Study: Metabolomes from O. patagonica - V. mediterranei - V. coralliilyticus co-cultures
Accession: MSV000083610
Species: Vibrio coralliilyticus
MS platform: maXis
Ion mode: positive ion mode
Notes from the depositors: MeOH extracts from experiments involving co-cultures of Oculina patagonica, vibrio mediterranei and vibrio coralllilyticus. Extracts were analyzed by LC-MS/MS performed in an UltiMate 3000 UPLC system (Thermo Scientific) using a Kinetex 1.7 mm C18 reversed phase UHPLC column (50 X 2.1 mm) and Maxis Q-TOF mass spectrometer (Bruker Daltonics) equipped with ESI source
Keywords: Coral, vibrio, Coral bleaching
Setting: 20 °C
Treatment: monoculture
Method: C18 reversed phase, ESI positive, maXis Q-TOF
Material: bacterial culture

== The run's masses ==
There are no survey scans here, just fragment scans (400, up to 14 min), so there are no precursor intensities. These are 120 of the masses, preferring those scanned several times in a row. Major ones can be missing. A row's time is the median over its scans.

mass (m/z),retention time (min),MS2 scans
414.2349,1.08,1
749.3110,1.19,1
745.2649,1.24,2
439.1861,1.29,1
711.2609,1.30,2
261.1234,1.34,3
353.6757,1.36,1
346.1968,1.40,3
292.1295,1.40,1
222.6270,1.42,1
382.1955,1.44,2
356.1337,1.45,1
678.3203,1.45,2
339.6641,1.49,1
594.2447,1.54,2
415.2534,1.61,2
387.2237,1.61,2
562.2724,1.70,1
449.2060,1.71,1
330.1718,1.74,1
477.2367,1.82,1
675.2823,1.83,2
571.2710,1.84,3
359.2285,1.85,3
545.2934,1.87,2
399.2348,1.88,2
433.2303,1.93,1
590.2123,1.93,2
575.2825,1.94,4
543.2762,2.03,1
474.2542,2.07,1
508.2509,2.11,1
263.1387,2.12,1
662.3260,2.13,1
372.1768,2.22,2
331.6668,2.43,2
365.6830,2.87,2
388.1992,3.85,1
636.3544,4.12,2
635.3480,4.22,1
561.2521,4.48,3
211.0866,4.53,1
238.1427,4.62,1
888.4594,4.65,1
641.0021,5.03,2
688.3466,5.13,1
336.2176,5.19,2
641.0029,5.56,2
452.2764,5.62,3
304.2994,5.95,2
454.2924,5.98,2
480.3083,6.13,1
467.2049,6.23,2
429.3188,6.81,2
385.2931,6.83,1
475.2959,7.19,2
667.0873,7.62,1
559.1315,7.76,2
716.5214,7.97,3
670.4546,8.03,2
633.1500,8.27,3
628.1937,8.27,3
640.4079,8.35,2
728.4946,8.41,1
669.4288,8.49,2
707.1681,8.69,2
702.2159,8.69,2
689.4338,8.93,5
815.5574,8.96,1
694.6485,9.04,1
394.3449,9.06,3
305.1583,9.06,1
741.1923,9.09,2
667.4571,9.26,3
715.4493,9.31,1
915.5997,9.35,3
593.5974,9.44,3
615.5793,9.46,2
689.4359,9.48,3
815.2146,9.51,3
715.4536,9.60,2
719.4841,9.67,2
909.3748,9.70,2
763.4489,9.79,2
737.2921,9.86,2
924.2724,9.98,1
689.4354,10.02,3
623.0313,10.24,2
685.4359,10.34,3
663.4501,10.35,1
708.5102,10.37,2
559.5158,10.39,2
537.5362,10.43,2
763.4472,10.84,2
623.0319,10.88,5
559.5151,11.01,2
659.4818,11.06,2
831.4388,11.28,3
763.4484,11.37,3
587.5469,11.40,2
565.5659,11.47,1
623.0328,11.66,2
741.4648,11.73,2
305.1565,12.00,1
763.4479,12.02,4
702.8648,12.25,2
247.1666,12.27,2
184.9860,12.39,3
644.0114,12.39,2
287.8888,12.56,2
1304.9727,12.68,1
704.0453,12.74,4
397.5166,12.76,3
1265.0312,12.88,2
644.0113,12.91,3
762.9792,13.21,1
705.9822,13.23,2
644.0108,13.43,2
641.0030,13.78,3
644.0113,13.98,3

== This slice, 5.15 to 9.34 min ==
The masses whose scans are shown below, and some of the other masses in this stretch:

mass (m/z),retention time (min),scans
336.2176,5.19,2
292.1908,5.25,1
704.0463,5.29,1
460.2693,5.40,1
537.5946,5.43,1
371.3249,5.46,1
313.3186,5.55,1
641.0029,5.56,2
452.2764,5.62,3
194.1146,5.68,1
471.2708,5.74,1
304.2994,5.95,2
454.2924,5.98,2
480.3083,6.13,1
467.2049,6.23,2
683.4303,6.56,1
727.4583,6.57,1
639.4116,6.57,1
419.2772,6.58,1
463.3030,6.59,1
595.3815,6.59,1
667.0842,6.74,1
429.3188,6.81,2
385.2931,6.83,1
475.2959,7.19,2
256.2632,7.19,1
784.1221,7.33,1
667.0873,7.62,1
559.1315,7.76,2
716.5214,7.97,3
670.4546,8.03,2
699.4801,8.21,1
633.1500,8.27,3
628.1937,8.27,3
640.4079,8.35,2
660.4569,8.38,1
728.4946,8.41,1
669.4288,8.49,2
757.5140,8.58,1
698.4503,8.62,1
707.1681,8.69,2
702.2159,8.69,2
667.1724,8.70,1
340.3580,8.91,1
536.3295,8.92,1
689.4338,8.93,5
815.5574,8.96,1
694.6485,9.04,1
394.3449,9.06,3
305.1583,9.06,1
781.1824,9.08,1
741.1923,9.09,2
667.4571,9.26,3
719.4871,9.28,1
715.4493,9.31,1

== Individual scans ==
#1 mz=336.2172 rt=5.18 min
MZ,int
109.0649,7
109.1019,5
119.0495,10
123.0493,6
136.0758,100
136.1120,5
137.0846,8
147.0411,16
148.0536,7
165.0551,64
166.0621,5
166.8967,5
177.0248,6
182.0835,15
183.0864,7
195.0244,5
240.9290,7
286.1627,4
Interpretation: [M+H]+ of C19H29NO4, probably C10:0 N-Acyl Tyrosine, CCCCCCCCCC(=O)NC(Cc1ccc(O)cc1)C(=O)O. Class: Carboxylic acids and derivatives.
Candidates for C19H29NO4 [M+H]+, with the chance of each:
C10:0 N-Acyl Tyrosine, CCCCCCCCCC(=O)NC(Cc1ccc(O)cc1)C(=O)O, p=0.72
something else, p=0.28
Peak assignments:
109.0649 = C7H9O+ (piece *Cc1ccc(O)cc1)
109.1019 = C8H13+
119.0495 = C8H7O+
136.0758 = C8H10NO+ tyrosine immonium
136.1120 = C9H14N+
165.0551 = C9H9O3+ (piece *C(Cc1ccc(O)cc1)C(=O)O)

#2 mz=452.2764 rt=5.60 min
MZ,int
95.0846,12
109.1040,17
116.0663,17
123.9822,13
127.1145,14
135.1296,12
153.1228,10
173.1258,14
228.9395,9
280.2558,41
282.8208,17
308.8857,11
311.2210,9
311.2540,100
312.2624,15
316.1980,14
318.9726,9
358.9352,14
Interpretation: Composition C21H43NO7P+; not identified further.

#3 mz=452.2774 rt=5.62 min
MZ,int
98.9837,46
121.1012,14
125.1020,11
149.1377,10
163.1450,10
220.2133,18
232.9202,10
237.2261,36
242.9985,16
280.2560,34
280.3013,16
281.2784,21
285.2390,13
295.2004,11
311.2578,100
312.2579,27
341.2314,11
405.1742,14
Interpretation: Fragments are those of a lysophosphatidylethanolamine. Mass fits LPE 16:1, C21H42NO7P, as [M+H]+.
Peak assignments:
98.9837 = H4O4P+
121.1012 = C9H13+
280.3013 = C19H38N+
311.2578 = C19H35O3+

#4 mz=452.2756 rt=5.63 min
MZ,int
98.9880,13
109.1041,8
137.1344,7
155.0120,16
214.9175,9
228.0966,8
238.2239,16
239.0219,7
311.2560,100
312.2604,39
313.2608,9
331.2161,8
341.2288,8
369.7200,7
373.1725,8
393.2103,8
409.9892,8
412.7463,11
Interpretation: Level 3: LPE 16:1 | C21H42NO7P | [M+H]+.
Peak assignments:
311.2560 = C19H35O3+

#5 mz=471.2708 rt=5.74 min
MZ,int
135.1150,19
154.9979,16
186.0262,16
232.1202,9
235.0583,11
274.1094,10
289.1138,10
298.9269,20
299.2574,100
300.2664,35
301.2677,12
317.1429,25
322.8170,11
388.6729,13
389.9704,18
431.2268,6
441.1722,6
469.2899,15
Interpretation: A weak lead: LPG 15:0, C21H43O9P, [M+H]+.
Peak assignments:
299.2574 = C18H35O3+

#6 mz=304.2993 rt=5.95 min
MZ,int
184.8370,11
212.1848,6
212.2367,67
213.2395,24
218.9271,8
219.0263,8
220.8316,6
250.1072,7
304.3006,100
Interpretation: Composition C21H38N+; not identified further. Class: Benzene and substituted derivatives.
Peak assignments:
212.2367 = C14H30N+ (loss of C7H8)
304.3006 = C21H38N+ precursor

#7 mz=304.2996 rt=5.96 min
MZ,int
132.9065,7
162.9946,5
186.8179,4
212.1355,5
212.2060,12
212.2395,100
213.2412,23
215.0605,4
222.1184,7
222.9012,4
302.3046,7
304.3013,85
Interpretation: Composition C21H38N+; not identified further. A better scan would help confirm this. Much of the strong signal is not assigned to this ion.

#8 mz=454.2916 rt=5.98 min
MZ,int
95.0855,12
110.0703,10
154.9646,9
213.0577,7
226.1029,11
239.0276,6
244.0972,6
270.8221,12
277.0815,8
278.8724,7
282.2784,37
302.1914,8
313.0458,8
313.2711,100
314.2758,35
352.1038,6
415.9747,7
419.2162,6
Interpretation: Level 3: LPE 16:0 | C21H44NO7P | [M+H]+.
Peak assignments:
95.0855 = C7H11+
282.2784 = C18H36NO+

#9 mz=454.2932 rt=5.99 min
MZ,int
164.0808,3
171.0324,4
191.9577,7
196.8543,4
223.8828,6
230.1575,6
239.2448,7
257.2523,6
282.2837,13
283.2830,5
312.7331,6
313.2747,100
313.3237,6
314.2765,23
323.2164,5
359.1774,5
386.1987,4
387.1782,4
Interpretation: Level 3: LPE 16:0 | C21H44NO7P | [M+H]+.
Peak assignments:
313.2747 = C19H37O3+

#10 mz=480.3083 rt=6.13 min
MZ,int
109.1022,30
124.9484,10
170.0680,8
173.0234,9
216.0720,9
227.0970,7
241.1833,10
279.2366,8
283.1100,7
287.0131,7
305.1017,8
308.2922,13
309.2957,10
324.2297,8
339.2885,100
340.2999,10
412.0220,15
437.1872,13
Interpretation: Lipid: LPE 18:1 (C23H46NO7P, [M+H]+).
Peak assignments:
109.1022 = C8H13+
324.2297 = C15H35NO4P+
339.2885 = C21H39O3+

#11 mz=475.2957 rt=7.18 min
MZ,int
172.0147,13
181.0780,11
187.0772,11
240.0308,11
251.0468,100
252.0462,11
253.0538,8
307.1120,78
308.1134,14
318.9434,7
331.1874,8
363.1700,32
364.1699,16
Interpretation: Ion C28H44O4P+, likely [M+H]+ of C28H43O4P; structure open. Class: Organic phosphoric acids and derivatives.
Peak assignments:
251.0468 = C12H12O4P+
307.1120 = C16H20O4P+
363.1700 = C20H28O4P+

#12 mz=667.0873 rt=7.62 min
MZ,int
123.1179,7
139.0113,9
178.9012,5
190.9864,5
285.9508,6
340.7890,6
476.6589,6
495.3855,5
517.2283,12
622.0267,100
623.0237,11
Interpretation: Losses from the precursor: C2H7N to 622.0267. Small ions: 123.1179 C9H15+.

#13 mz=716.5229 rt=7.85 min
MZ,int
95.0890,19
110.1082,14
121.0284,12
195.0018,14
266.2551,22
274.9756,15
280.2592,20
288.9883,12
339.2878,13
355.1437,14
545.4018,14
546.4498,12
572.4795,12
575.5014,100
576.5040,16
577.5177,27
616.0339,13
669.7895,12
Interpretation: [M+H]+ of PE 34:2, C39H74NO8P (rule-based lipid annotation).
Peak assignments:
121.0284 = C7H5O2+
339.2878 = C21H39O3+
355.1437 = C21H24O3P+
546.4498 = C34H60NO4+
572.4795 = C33H67NO4P+
575.5014 = C37H67O4+
577.5177 = C37H69O4+

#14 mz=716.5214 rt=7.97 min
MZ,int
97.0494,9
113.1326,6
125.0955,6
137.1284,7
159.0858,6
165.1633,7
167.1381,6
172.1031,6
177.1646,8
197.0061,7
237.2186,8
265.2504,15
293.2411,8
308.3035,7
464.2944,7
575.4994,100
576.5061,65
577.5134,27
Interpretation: Level 3: PE 34:2 | C39H74NO8P | [M+H]+.
Peak assignments:
113.1326 = C8H17+
125.0955 = C8H13O+
165.1633 = C12H21+
177.1646 = C13H21+

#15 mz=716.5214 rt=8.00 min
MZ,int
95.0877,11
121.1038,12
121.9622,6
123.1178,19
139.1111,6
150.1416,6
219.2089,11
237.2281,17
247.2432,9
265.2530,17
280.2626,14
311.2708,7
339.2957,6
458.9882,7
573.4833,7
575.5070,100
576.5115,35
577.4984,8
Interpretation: [M+H]+ of PE 34:2, C39H74NO8P (rule-based lipid annotation).
Peak assignments:
123.1178 = C9H15+
139.1111 = C9H15O+
247.2432 = C18H31+
265.2530 = C18H33O+
280.2626 = C18H34NO+
575.5070 = C37H67O4+
577.4984 = C33H70O5P+

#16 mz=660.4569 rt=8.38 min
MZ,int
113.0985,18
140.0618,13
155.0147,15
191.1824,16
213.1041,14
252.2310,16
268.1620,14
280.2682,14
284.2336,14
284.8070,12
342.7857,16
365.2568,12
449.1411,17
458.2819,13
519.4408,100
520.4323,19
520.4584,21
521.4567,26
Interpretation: Level 3: PE 30:2 | C35H66NO8P | [M+H]+.
Peak assignments:
252.2310 = C16H30NO+
519.4408 = C33H59O4+
521.4567 = C33H61O4+

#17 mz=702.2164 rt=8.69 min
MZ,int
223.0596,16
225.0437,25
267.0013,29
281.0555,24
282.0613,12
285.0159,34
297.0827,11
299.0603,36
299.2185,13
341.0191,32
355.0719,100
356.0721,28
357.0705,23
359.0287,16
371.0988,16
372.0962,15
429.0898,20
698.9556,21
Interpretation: Reads as siloxane background ion. A better scan would help confirm this.

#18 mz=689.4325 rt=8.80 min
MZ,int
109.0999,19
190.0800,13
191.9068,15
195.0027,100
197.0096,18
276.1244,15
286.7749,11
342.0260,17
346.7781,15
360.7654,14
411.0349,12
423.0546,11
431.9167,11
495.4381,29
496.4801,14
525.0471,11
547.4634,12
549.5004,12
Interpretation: Ion C34H67NaO10P+, likely [M+Na]+ of C34H67O10P; structure open. A better scan would help confirm this.
Peak assignments:
195.0027 = C3H9NaO6P+

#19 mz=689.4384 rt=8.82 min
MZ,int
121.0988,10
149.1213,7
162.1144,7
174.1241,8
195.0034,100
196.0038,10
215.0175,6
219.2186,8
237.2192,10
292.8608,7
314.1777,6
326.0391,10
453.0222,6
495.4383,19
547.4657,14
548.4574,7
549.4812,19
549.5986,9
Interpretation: Tentative composition C34H67NaO10P+. Class: Glycerophospholipids.
Peak assignments:
195.0034 = C3H9NaO6P+
237.2192 = C14H30NaO+

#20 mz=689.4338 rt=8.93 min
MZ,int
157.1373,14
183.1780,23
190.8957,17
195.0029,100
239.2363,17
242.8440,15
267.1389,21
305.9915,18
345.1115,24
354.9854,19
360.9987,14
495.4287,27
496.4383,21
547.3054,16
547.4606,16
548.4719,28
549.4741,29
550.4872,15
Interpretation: Ion C34H67NaO10P+, likely [M+Na]+ of C34H67O10P; structure open. Class: Glycerophospholipids. A better scan would help confirm this.
Peak assignments:
195.0029 = C3H9NaO6P+
239.2363 = C16H31O+
267.1389 = C18H19O2+
547.3054 = C25H49NaO9P+

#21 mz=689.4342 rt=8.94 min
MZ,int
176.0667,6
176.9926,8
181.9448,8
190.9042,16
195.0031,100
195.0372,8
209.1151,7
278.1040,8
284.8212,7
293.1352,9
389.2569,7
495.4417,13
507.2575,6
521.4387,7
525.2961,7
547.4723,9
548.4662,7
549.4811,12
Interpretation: Ion C34H67NaO10P+, likely [M+Na]+ of C34H67O10P; structure open.
Peak assignments:
176.9926 = C3H7NaO5P+
195.0031 = C3H9NaO6P+
209.1151 = C10H18NaO3+
389.2569 = C20H37O7+
521.4387 = C29H61O7+
547.4723 = C33H64NaO4+

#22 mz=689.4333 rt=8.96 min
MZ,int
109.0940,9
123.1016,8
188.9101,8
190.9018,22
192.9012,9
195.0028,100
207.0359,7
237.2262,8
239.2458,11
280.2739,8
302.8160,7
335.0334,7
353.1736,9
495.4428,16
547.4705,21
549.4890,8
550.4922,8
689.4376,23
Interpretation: Tentative composition C34H67NaO10P+.
Peak assignments:
195.0028 = C3H9NaO6P+
547.4705 = C33H64NaO4+
549.4890 = C33H66NaO4+
689.4376 = C34H67NaO10P+ precursor

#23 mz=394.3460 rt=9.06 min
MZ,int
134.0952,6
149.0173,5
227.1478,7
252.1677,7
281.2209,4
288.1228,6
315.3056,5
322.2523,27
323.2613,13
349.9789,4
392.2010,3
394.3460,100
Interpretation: [M+H]+ of C28H43N, probably DODPA, CC(C)(C)CC(C)(C)c1ccc(Nc2ccc(C(C)(C)CC(C)(C)C)cc2)cc1. Class: Benzene and substituted derivatives.
Candidates for C28H43N [M+H]+, with the chance of each:
DODPA, CC(C)(C)CC(C)(C)c1ccc(Nc2ccc(C(C)(C)CC(C)(C)C)cc2)cc1, p=0.76
something else, p=0.24
Peak assignments:
134.0952 = C9H12N+
315.3056 = C23H39+ (loss of C5H5N)
322.2523 = C23H32N+ (piece *C(C)(C)c1ccc(Nc2ccc(C(C)(C)CC(C)(C)C)cc2)cc1)
394.3460 = C28H44N+ precursor

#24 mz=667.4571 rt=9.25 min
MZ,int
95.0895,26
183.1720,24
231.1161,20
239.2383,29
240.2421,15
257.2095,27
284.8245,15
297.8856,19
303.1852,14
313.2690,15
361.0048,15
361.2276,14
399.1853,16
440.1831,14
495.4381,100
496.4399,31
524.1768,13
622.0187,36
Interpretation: Tentative composition C34H68O10P+.

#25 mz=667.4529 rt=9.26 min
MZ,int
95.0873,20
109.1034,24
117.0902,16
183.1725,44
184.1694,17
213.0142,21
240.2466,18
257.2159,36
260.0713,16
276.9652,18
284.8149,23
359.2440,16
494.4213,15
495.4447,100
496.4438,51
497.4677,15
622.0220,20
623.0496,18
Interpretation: Ion C34H68O10P+, likely [M+H]+ of C34H67O10P; structure open.

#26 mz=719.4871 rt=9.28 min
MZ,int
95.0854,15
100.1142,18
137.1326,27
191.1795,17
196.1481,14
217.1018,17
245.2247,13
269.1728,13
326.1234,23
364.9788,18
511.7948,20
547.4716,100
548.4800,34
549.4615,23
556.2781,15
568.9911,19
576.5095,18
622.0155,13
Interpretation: Tentative composition C38H72O10P+.
Peak assignments:
95.0854 = C7H11+
137.1326 = C10H17+
191.1795 = C14H23+
217.1018 = C17H13+
245.2247 = C18H29+
269.1728 = C15H25O4+
547.4716 = C35H63O4+
549.4615 = C31H66O5P+

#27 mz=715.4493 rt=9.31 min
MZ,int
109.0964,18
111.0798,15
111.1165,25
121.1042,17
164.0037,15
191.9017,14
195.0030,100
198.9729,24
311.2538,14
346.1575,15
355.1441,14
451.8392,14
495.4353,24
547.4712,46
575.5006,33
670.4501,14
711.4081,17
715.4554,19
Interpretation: Tentative composition C36H69NaO10P+.
Peak assignments:
111.0798 = C7H11O+
111.1165 = C8H15+
195.0030 = C3H9NaO6P+
311.2538 = C17H36NaO3+
575.5006 = C35H68NaO4+
715.4554 = C36H69NaO10P+ precursor

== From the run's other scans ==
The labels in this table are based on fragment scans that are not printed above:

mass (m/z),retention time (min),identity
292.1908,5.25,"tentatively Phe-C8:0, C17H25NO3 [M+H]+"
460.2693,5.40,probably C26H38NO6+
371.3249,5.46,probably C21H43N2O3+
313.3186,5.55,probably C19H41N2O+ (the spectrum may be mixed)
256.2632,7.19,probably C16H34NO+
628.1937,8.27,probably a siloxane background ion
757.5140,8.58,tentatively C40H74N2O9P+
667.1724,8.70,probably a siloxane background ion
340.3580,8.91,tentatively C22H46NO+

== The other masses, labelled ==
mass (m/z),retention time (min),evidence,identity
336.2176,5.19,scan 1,"likely C10:0 N-Acyl Tyrosine, C19H29NO4 [M+H]+"
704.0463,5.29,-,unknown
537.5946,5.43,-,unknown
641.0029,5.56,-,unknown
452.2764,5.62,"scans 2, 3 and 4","LPE 16:1, C21H42NO7P [M+H]+"
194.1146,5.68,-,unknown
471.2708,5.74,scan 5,"tentatively LPG 15:0, C21H43O9P [M+H]+"
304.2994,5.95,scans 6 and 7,C21H38N+
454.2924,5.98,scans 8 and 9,"LPE 16:0, C21H44NO7P [M+H]+"
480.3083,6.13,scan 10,"LPE 18:1, C23H46NO7P [M+H]+"
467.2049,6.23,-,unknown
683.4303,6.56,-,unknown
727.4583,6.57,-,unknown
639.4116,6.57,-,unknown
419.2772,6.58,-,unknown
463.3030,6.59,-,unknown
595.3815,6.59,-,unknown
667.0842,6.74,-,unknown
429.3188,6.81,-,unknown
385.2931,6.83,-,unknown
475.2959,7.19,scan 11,probably C28H43O4P [M+H]+
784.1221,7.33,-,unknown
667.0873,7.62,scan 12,unknown
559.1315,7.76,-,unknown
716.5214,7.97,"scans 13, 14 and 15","PE 34:2, C39H74NO8P [M+H]+"
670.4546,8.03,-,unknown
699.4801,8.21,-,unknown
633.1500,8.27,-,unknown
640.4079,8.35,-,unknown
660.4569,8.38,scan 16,"PE 30:2, C35H66NO8P [M+H]+"
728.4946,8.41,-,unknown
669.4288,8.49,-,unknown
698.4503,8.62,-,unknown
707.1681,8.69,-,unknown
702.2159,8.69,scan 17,probably a siloxane background ion
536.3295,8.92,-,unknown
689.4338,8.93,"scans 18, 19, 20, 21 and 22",probably C34H67O10P [M+Na]+
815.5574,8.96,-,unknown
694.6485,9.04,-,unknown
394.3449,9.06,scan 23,"likely DODPA, C28H43N [M+H]+, usually a lab contaminant"
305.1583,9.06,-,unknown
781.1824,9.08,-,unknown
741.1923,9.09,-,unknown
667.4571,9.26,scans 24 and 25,probably C34H67O10P [M+H]+
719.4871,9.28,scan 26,tentatively C38H72O10P+
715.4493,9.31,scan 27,tentatively C36H69NaO10P+